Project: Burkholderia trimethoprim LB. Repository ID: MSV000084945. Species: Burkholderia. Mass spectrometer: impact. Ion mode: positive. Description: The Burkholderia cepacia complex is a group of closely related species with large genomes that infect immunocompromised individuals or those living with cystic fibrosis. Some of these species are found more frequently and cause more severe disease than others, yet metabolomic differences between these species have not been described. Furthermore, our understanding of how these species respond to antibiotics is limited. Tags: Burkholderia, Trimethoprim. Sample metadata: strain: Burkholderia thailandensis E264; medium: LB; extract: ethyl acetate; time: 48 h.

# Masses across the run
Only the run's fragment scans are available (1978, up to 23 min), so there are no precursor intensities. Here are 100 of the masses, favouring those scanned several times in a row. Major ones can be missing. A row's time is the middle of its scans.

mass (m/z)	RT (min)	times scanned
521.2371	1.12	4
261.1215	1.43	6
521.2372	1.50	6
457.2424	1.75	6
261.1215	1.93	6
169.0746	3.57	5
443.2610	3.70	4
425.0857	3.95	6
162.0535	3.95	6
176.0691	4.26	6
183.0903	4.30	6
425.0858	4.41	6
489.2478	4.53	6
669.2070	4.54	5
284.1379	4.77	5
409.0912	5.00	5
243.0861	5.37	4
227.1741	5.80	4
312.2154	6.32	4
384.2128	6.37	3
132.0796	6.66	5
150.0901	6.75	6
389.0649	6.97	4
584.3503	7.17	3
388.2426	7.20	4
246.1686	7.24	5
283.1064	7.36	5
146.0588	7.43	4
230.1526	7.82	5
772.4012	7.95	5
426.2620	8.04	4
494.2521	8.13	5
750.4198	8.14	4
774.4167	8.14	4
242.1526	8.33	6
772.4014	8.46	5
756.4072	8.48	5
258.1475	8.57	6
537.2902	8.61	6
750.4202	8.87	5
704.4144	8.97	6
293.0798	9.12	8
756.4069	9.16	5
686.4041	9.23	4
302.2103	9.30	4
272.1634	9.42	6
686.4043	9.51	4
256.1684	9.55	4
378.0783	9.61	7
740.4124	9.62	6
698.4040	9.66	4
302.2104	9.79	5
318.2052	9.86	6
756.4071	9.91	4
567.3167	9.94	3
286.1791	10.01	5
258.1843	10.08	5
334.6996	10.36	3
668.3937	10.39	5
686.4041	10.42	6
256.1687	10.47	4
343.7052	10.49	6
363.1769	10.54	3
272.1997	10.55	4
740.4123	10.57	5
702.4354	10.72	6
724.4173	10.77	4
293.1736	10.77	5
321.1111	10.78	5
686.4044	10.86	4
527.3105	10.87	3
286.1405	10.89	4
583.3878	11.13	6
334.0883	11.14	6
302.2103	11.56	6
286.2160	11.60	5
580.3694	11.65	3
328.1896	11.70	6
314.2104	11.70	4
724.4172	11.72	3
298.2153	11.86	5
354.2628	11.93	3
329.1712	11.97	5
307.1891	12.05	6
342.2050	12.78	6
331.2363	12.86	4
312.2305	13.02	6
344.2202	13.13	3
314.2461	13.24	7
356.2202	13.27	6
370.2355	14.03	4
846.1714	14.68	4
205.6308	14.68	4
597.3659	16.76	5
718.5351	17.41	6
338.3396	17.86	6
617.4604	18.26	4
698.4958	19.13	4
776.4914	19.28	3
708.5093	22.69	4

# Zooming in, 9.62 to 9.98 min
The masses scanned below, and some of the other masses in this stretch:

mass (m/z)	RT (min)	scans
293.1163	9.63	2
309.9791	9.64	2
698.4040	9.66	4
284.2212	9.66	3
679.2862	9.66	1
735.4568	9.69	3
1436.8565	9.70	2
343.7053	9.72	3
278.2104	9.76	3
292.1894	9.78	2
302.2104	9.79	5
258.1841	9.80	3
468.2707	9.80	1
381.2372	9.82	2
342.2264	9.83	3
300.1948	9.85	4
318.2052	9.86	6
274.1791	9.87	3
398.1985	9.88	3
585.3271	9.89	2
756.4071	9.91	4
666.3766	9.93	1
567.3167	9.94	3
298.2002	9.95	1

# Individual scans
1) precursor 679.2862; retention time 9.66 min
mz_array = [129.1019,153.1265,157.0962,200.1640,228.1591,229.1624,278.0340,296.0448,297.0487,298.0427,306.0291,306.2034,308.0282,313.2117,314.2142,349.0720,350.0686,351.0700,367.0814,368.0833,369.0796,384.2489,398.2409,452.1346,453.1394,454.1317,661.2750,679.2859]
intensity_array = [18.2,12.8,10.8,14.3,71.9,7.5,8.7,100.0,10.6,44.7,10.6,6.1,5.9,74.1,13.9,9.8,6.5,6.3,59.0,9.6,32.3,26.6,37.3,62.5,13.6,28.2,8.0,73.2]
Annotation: Ranked ion formulas (unconfirmed): C29H47N2O16+, score 0.19.

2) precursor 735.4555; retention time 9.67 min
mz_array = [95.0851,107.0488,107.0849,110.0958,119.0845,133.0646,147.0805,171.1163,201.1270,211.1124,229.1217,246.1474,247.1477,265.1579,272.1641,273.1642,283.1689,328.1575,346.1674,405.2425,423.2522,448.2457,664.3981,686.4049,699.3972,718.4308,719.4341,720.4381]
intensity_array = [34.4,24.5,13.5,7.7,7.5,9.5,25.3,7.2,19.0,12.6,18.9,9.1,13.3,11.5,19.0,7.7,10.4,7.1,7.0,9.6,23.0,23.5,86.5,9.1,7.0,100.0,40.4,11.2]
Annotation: Precursor loses NH3 to 718.4308. Low-mass fragments fit 171.1163 C13H15+, 119.0845 C9H11+, 110.0958 C7H12N+, 107.0849 C8H11+, 95.0851 C7H11+. Ranked ion formulas (unconfirmed): C43H63N2O8+, score 0.14.

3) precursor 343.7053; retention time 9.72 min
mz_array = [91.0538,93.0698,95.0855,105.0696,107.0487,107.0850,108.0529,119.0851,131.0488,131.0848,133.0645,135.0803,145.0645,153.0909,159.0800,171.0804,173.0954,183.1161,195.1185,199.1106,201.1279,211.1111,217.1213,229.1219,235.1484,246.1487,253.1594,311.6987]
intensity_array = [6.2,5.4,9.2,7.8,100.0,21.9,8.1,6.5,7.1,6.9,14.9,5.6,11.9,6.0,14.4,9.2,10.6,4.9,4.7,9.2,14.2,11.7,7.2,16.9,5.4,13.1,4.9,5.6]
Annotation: Low-mass fragments fit 135.0803 C9H11O+, 131.0848 C10H11+, 119.0851 C9H11+, 107.0850 C8H11+, 105.0696 C8H9+, 95.0855 C7H11+, 93.0698 C7H9+, 91.0538 C7H7+.

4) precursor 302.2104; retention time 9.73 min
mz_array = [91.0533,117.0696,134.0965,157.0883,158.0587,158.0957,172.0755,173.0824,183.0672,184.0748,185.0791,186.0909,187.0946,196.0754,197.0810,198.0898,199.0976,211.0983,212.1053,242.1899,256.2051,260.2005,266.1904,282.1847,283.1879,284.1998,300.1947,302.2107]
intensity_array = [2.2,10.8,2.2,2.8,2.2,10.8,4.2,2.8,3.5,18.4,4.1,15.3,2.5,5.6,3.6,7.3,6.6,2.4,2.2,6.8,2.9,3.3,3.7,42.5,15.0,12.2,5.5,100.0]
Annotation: Formula only (level 4): C19H27NO2, [M+H]+.
Fragment ions: m/z 302.2107 C19H28NO2+ precursor; m/z 284.1998 C19H26NO+ (loss of H2O); m/z 266.1904 C19H24N+ (loss of 2 H2O); m/z 260.2005 C17H26NO+ (loss of C2H2O); m/z 256.2051 C18H26N+ (loss of CH2O2); m/z 242.1899 C17H24N+ (loss of C2H4O2); m/z 199.0976 C13H13NO+•; m/z 186.0909 C12H12NO+ (loss of C7H16O); m/z 172.0755 C11H10NO+ (loss of C8H18O); m/z 158.0957 C11H12N+ (loss of C8H16O2); m/z 158.0587 C10H8NO+ (loss of C9H20O); m/z 134.0965 C9H12N+ (loss of C10H16O2); m/z 117.0696 C9H9+ (loss of C10H19NO2); m/z 91.0533 C7H7+

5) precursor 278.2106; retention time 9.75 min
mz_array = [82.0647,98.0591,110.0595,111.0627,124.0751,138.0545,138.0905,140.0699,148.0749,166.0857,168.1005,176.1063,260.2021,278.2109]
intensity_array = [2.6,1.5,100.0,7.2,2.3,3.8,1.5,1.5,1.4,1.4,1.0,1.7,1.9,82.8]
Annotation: Composition C17H28NO2+; not identified further.
Fragment ions: m/z 278.2109 C17H28NO2+ precursor; m/z 110.0595 C6H8NO+ (loss of C11H20O)

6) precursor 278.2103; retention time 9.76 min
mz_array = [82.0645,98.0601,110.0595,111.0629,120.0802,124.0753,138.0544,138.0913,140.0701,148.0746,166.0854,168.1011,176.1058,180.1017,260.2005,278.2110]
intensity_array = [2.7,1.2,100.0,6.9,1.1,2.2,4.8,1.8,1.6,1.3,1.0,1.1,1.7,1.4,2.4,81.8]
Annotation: Composition C17H28NO2+; not identified further.
Fragment ions: m/z 278.2110 C17H28NO2+ precursor; m/z 138.0544 C7H8NO2+ (loss of C10H20); m/z 110.0595 C6H8NO+ (loss of C11H20O)

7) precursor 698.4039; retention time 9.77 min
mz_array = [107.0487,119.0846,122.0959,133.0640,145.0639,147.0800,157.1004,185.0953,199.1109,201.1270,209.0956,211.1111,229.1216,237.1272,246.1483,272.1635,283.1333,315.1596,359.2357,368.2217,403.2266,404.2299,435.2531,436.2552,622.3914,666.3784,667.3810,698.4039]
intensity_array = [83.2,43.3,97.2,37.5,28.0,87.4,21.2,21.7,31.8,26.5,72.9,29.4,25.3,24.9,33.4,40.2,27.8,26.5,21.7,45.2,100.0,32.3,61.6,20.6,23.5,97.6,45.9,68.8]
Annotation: Precursor loses CH4O to 666.3784. Low-mass fragments fit 157.1004 C12H13+, 122.0959 C8H12N+, 119.0846 C9H11+.

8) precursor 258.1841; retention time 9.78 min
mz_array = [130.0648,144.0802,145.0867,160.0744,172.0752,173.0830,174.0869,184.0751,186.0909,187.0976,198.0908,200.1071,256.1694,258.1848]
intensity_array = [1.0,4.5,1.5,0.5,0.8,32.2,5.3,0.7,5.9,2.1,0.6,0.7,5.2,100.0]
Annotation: HMHQ, C17H23NO, [M+H]+, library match (level 2). SMILES CCCCCCCc1nc2ccccc2c(O)c1C No standard was run, so an isomer is possible.
Fragment ions: m/z 258.1848 C17H24NO+ precursor; m/z 200.1071 C13H14NO+ (piece *CCCc1nc2ccccc2c(O)c1C); m/z 186.0909 C12H12NO+ (piece *CCc1nc2ccccc2c(O)c1C); m/z 173.0830 C11H11NO+•; m/z 172.0752 C11H10NO+ (piece *Cc1nc2ccccc2c(O)c1C); m/z 160.0744 C10H10NO+ (piece *c1nc2ccccc2c(O)c1C); m/z 144.0802 C10H10N+ (loss of C7H14O); m/z 130.0648 C9H8N+ (loss of C8H16O)

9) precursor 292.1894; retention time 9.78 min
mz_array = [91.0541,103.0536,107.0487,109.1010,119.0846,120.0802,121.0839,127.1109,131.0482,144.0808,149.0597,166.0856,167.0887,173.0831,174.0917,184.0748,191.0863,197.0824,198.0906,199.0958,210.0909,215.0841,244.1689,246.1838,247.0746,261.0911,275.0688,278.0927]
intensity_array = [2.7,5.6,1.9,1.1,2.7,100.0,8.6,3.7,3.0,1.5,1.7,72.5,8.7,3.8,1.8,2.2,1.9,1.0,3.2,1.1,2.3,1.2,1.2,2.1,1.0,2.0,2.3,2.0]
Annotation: Neutral formula C17H25NO3 ([M+H]+); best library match Phe-C8:0, SMILES N(C(=O)CCCCCCC)C(Cc1ccccc1)C(=O)O. No standard was run, so an isomer is possible.
Fragment ions: m/z 246.1838 C16H24NO+ (loss of CH2O2); m/z 166.0856 C9H12NO2+ (piece *NC(Cc1ccccc1)C(=O)O); m/z 149.0597 C9H9O2+ (piece *C(Cc1ccccc1)C(=O)O); m/z 131.0482 C9H7O+ (loss of C8H19NO2); m/z 127.1109 C8H15O+ (piece *C(=O)CCCCCCC); m/z 120.0802 C8H10N+ phenylalanine immonium; m/z 109.1010 C8H13+ (loss of C9H13NO3); m/z 107.0487 C7H7O+ (loss of C10H19NO2); m/z 103.0536 C8H7+ (loss of C9H19NO3)

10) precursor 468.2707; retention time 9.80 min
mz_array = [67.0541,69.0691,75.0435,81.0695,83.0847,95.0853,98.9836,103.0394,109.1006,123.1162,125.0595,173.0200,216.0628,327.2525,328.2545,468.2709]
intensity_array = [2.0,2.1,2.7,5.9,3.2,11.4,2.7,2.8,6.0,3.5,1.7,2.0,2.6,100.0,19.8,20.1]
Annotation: Composition C21H43NO8P+; not identified further.
Fragment ions: m/z 468.2709 C21H43NO8P+ precursor; m/z 327.2525 C19H35O4+ (loss of C2H8NO4P); m/z 109.1006 C8H13+; m/z 95.0853 C7H11+; m/z 81.0695 C6H9+

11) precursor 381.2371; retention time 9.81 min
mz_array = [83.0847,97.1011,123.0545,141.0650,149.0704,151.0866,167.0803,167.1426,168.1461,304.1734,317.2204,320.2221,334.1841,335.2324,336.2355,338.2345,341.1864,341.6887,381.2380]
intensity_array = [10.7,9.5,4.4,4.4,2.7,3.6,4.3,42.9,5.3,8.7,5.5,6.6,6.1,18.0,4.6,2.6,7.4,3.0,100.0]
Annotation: Precursor loses CH2O2 to 335.2324, CH2O2 + H2O to 317.2204. Ranked ion formulas (unconfirmed): C20H33N2O5+, score 0.85. The first would be C20H32N2O5 as [M+H]+. Under C20H33N2O5+: peaks explained: 335.2324 C19H31N2O3+, 320.2221 C19H30NO3+, 317.2204 C19H29N2O2+, 167.1426 C11H19O+, 167.0803 C8H11N2O2+, 151.0866 C8H11N2O+, 149.0704 C8H9N2O+, 141.0650 C6H9N2O2+, 123.0545 C6H7N2O+, 97.1011 C7H13+, 83.0847 C6H11+.

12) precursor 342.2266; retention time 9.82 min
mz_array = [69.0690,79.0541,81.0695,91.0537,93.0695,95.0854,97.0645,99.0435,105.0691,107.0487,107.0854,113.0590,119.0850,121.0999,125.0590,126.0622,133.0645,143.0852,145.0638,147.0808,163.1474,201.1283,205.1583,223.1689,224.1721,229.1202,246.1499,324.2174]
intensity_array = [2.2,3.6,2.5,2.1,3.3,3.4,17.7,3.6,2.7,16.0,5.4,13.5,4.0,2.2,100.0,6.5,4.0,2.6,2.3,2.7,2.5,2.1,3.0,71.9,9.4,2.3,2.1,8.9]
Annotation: Composition C18H32NO5+; not identified further.
Fragment ions: m/z 324.2174 C18H30NO4+ (loss of H2O); m/z 223.1689 C14H23O2+ (loss of C4H9NO3); m/z 133.0645 C9H9O+; m/z 125.0590 C7H9O2+; m/z 113.0590 C6H9O2+; m/z 107.0854 C8H11+; m/z 107.0487 C7H7O+; m/z 97.0645 C6H9O+

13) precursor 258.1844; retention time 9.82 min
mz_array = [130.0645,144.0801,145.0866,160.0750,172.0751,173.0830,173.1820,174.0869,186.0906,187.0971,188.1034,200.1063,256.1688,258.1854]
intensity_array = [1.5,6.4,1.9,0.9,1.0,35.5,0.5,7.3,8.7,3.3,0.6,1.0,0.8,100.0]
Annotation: Putatively HMHQ (C17H23NO, [M+H]+): CCCCCCCc1nc2ccccc2c(O)c1C.
Fragment ions: m/z 258.1854 C17H24NO+ precursor; m/z 200.1063 C13H14NO+ (piece *CCCc1nc2ccccc2c(O)c1C); m/z 186.0906 C12H12NO+ (piece *CCc1nc2ccccc2c(O)c1C); m/z 173.0830 C11H11NO+•; m/z 172.0751 C11H10NO+ (piece *Cc1nc2ccccc2c(O)c1C); m/z 160.0750 C10H10NO+ (piece *c1nc2ccccc2c(O)c1C); m/z 144.0801 C10H10N+ (loss of C7H14O); m/z 130.0645 C9H8N+ (loss of C8H16O)

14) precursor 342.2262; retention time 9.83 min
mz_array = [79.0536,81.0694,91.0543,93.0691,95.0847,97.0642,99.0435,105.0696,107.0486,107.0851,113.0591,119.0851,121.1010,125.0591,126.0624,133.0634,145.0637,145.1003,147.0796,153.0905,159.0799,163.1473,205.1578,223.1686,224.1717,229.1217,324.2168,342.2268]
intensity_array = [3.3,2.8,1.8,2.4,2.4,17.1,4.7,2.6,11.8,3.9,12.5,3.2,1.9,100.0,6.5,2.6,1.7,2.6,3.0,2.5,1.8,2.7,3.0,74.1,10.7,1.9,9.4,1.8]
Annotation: Composition C18H32NO5+; not identified further.
Fragment ions: m/z 342.2268 C18H32NO5+ precursor; m/z 324.2168 C18H30NO4+ (loss of H2O); m/z 223.1686 C14H23O2+ (loss of C4H9NO3); m/z 125.0591 C7H9O2+; m/z 113.0591 C6H9O2+; m/z 107.0486 C7H7O+; m/z 99.0435 C5H7O2+; m/z 97.0642 C6H9O+

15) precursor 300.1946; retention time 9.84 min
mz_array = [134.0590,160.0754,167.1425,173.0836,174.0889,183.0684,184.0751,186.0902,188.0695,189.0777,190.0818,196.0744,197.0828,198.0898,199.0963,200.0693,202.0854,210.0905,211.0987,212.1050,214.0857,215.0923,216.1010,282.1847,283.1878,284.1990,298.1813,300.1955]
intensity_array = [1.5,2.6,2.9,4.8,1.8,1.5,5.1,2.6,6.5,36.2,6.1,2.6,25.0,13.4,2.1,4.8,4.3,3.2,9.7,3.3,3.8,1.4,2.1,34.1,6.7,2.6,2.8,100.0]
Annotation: Composition C19H26NO2+; not identified further.
Fragment ions: m/z 300.1955 C19H26NO2+ precursor; m/z 282.1847 C19H24NO+ (loss of H2O); m/z 216.1010 C13H14NO2+ (loss of C6H12); m/z 214.0857 C13H12NO2+ (loss of C6H14); m/z 211.0987 C14H13NO+•; m/z 202.0854 C12H12NO2+ (loss of C7H14); m/z 200.0693 C12H10NO2+ (loss of C7H16); m/z 198.0898 C13H12NO+ (loss of C6H14O); m/z 197.0828 C13H11NO+•; m/z 189.0777 C11H11NO2+•; m/z 188.0695 C11H10NO2+ (loss of C8H16); m/z 186.0902 C12H12NO+ (loss of C7H14O); m/z 184.0751 C12H10NO+ (loss of C7H16O); m/z 173.0836 C11H11NO+•; m/z 167.1425 C11H19O+ (loss of C8H7NO); m/z 160.0754 C10H10NO+ (loss of C9H16O); m/z 134.0590 C8H8NO+ (loss of C11H18O)

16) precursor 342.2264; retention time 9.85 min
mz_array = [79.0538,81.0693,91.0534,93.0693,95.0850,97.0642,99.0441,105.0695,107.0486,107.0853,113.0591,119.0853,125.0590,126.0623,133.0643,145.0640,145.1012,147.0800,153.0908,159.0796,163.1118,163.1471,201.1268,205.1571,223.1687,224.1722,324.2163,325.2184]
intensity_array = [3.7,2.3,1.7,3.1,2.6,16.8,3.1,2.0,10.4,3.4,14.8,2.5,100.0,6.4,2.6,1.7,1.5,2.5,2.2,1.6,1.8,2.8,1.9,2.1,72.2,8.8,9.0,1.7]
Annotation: Composition C18H32NO5+; not identified further.
Fragment ions: m/z 324.2163 C18H30NO4+ (loss of H2O); m/z 223.1687 C14H23O2+ (loss of C4H9NO3); m/z 125.0590 C7H9O2+; m/z 113.0591 C6H9O2+; m/z 107.0486 C7H7O+; m/z 97.0642 C6H9O+

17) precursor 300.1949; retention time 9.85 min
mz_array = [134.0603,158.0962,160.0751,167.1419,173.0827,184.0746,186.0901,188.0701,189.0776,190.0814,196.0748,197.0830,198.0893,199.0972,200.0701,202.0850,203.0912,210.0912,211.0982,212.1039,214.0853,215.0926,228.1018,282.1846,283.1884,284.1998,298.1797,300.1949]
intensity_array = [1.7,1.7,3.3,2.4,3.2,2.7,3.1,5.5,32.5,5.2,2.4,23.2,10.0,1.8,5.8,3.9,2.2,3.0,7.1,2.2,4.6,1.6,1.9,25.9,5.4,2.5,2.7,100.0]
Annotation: Composition C19H26NO2+; not identified further.
Fragment ions: m/z 300.1949 C19H26NO2+ precursor; m/z 282.1846 C19H24NO+ (loss of H2O); m/z 228.1018 C14H14NO2+ (loss of C5H12); m/z 214.0853 C13H12NO2+ (loss of C6H14); m/z 211.0982 C14H13NO+•; m/z 202.0850 C12H12NO2+ (loss of C7H14); m/z 200.0701 C12H10NO2+ (loss of C7H16); m/z 198.0893 C13H12NO+ (loss of C6H14O); m/z 197.0830 C13H11NO+•; m/z 189.0776 C11H11NO2+•; m/z 188.0701 C11H10NO2+ (loss of C8H16); m/z 186.0901 C12H12NO+ (loss of C7H14O); m/z 167.1419 C11H19O+ (loss of C8H7NO); m/z 160.0751 C10H10NO+ (loss of C9H16O); m/z 158.0962 C11H12N+ (loss of C8H14O2); m/z 134.0603 C8H8NO+ (loss of C11H18O)

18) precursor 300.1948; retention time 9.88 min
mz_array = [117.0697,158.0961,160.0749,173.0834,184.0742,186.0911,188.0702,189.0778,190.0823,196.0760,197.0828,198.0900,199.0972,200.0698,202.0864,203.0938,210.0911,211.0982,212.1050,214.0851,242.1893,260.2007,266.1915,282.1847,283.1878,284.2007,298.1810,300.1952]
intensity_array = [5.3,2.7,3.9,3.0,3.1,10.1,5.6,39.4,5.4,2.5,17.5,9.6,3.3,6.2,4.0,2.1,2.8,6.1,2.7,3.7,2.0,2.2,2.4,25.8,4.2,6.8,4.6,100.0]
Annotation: Composition C19H26NO2+; not identified further. Class: Quinolines and derivatives.
Fragment ions: m/z 300.1952 C19H26NO2+ precursor; m/z 282.1847 C19H24NO+ (loss of H2O); m/z 242.1893 C17H24N+ (loss of C2H2O2); m/z 214.0851 C13H12NO2+ (loss of C6H14); m/z 212.1050 C14H14NO+ (loss of C5H12O); m/z 211.0982 C14H13NO+•; m/z 202.0864 C12H12NO2+ (loss of C7H14); m/z 200.0698 C12H10NO2+ (loss of C7H16); m/z 198.0900 C13H12NO+ (loss of C6H14O); m/z 197.0828 C13H11NO+•; m/z 189.0778 C11H11NO2+•; m/z 188.0702 C11H10NO2+ (loss of C8H16); m/z 186.0911 C12H12NO+ (loss of C7H14O); m/z 160.0749 C10H10NO+ (loss of C9H16O); m/z 158.0961 C11H12N+ (loss of C8H14O2); m/z 117.0697 C9H9+ (loss of C10H17NO2)

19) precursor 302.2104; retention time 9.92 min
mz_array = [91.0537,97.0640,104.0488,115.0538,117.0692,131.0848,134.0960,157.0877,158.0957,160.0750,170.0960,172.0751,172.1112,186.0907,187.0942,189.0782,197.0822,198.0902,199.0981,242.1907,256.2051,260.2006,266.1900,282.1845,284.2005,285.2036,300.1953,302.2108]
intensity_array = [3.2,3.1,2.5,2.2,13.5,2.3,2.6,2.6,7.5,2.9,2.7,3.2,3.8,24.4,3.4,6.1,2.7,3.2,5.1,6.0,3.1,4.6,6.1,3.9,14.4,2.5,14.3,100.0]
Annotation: Likely formula C19H27NO2 ([M+H]+, ion C19H28NO2+).
Fragment ions: m/z 302.2108 C19H28NO2+ precursor; m/z 284.2005 C19H26NO+ (loss of H2O); m/z 266.1900 C19H24N+ (loss of 2 H2O); m/z 260.2006 C17H26NO+ (loss of C2H2O); m/z 256.2051 C18H26N+ (loss of CH2O2); m/z 242.1907 C17H24N+ (loss of C2H4O2); m/z 199.0981 C13H13NO+•; m/z 189.0782 C11H11NO2+•; m/z 186.0907 C12H12NO+ (loss of C7H16O); m/z 172.1112 C12H14N+ (loss of C7H14O2); m/z 172.0751 C11H10NO+ (loss of C8H18O); m/z 170.0960 C12H12N+ (loss of C7H16O2); m/z 160.0750 C10H10NO+ (loss of C9H18O); m/z 158.0957 C11H12N+ (loss of C8H16O2); m/z 157.0877 C11H11N+•; m/z 134.0960 C9H12N+ (loss of C10H16O2); m/z 131.0848 C10H11+ (loss of C9H17NO2); m/z 117.0692 C9H9+ (loss of C10H19NO2); m/z 115.0538 C9H7+ (loss of C10H21NO2); m/z 104.0488 C7H6N+ (loss of C12H22O2); m/z 97.0640 C6H9O+; m/z 91.0537 C7H7+
Ranked candidates for C19H27NO2 [M+H]+: 1-hydroxy-3-methyl-2-nonylquinolin-4-one, CCCCCCCCCc1c(C)c(=O)c2ccccc2n1O (in silico) 0.06; 1-hydroxy-2-methyl-3-nonylquinolin-4-one, CCCCCCCCCc1c(C)n(O)c2ccccc2c1=O 0.05; other 0.89

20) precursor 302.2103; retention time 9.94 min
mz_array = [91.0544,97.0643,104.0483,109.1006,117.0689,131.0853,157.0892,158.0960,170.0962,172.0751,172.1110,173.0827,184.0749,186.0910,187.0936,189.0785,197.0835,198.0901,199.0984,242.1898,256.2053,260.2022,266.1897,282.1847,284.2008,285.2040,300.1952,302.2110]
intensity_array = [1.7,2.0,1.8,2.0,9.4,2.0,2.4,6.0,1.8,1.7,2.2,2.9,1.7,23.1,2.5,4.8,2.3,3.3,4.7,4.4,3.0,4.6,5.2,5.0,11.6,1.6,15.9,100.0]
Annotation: Likely formula C19H27NO2 ([M+H]+, ion C19H28NO2+).
Fragment ions: m/z 302.2110 C19H28NO2+ precursor; m/z 284.2008 C19H26NO+ (loss of H2O); m/z 266.1897 C19H24N+ (loss of 2 H2O); m/z 256.2053 C18H26N+ (loss of CH2O2); m/z 242.1898 C17H24N+ (loss of C2H4O2); m/z 199.0984 C13H13NO+•; m/z 189.0785 C11H11NO2+•; m/z 186.0910 C12H12NO+ (loss of C7H16O); m/z 173.0827 C11H11NO+•; m/z 172.1110 C12H14N+ (loss of C7H14O2); m/z 172.0751 C11H10NO+ (loss of C8H18O); m/z 170.0962 C12H12N+ (loss of C7H16O2); m/z 158.0960 C11H12N+ (loss of C8H16O2); m/z 131.0853 C10H11+ (loss of C9H17NO2); m/z 117.0689 C9H9+ (loss of C10H19NO2); m/z 109.1006 C8H13+ (loss of C11H15NO2); m/z 104.0483 C7H6N+ (loss of C12H22O2); m/z 97.0643 C6H9O+; m/z 91.0544 C7H7+
Ranked candidates for C19H27NO2 [M+H]+: 1-hydroxy-3-methyl-2-nonylquinolin-4-one, CCCCCCCCCc1c(C)c(=O)c2ccccc2n1O (in silico) 0.06; 1-hydroxy-2-methyl-3-nonylquinolin-4-one, CCCCCCCCCc1c(C)n(O)c2ccccc2c1=O 0.05; other 0.89

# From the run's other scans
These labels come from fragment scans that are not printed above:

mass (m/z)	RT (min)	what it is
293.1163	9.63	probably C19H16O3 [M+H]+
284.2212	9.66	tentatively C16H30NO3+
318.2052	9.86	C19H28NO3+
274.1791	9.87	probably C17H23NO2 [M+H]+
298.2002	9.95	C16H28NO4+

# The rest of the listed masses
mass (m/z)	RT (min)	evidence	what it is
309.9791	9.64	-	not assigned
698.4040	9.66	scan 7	not assigned
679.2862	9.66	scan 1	not assigned
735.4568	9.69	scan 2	not assigned
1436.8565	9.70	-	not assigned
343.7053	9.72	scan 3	not assigned
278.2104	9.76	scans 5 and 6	C17H28NO2+
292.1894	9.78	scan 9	putatively Phe-C8:0, C17H25NO3 [M+H]+
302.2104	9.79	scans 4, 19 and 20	probably C19H27NO2 [M+H]+
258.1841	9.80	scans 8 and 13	putatively HMHQ, C17H23NO [M+H]+
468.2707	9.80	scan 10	C21H43NO8P+
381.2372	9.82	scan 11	not assigned
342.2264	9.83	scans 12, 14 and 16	C18H32NO5+
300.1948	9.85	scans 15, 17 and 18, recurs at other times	C19H26NO2+ (perhaps background, or a peak's tail)
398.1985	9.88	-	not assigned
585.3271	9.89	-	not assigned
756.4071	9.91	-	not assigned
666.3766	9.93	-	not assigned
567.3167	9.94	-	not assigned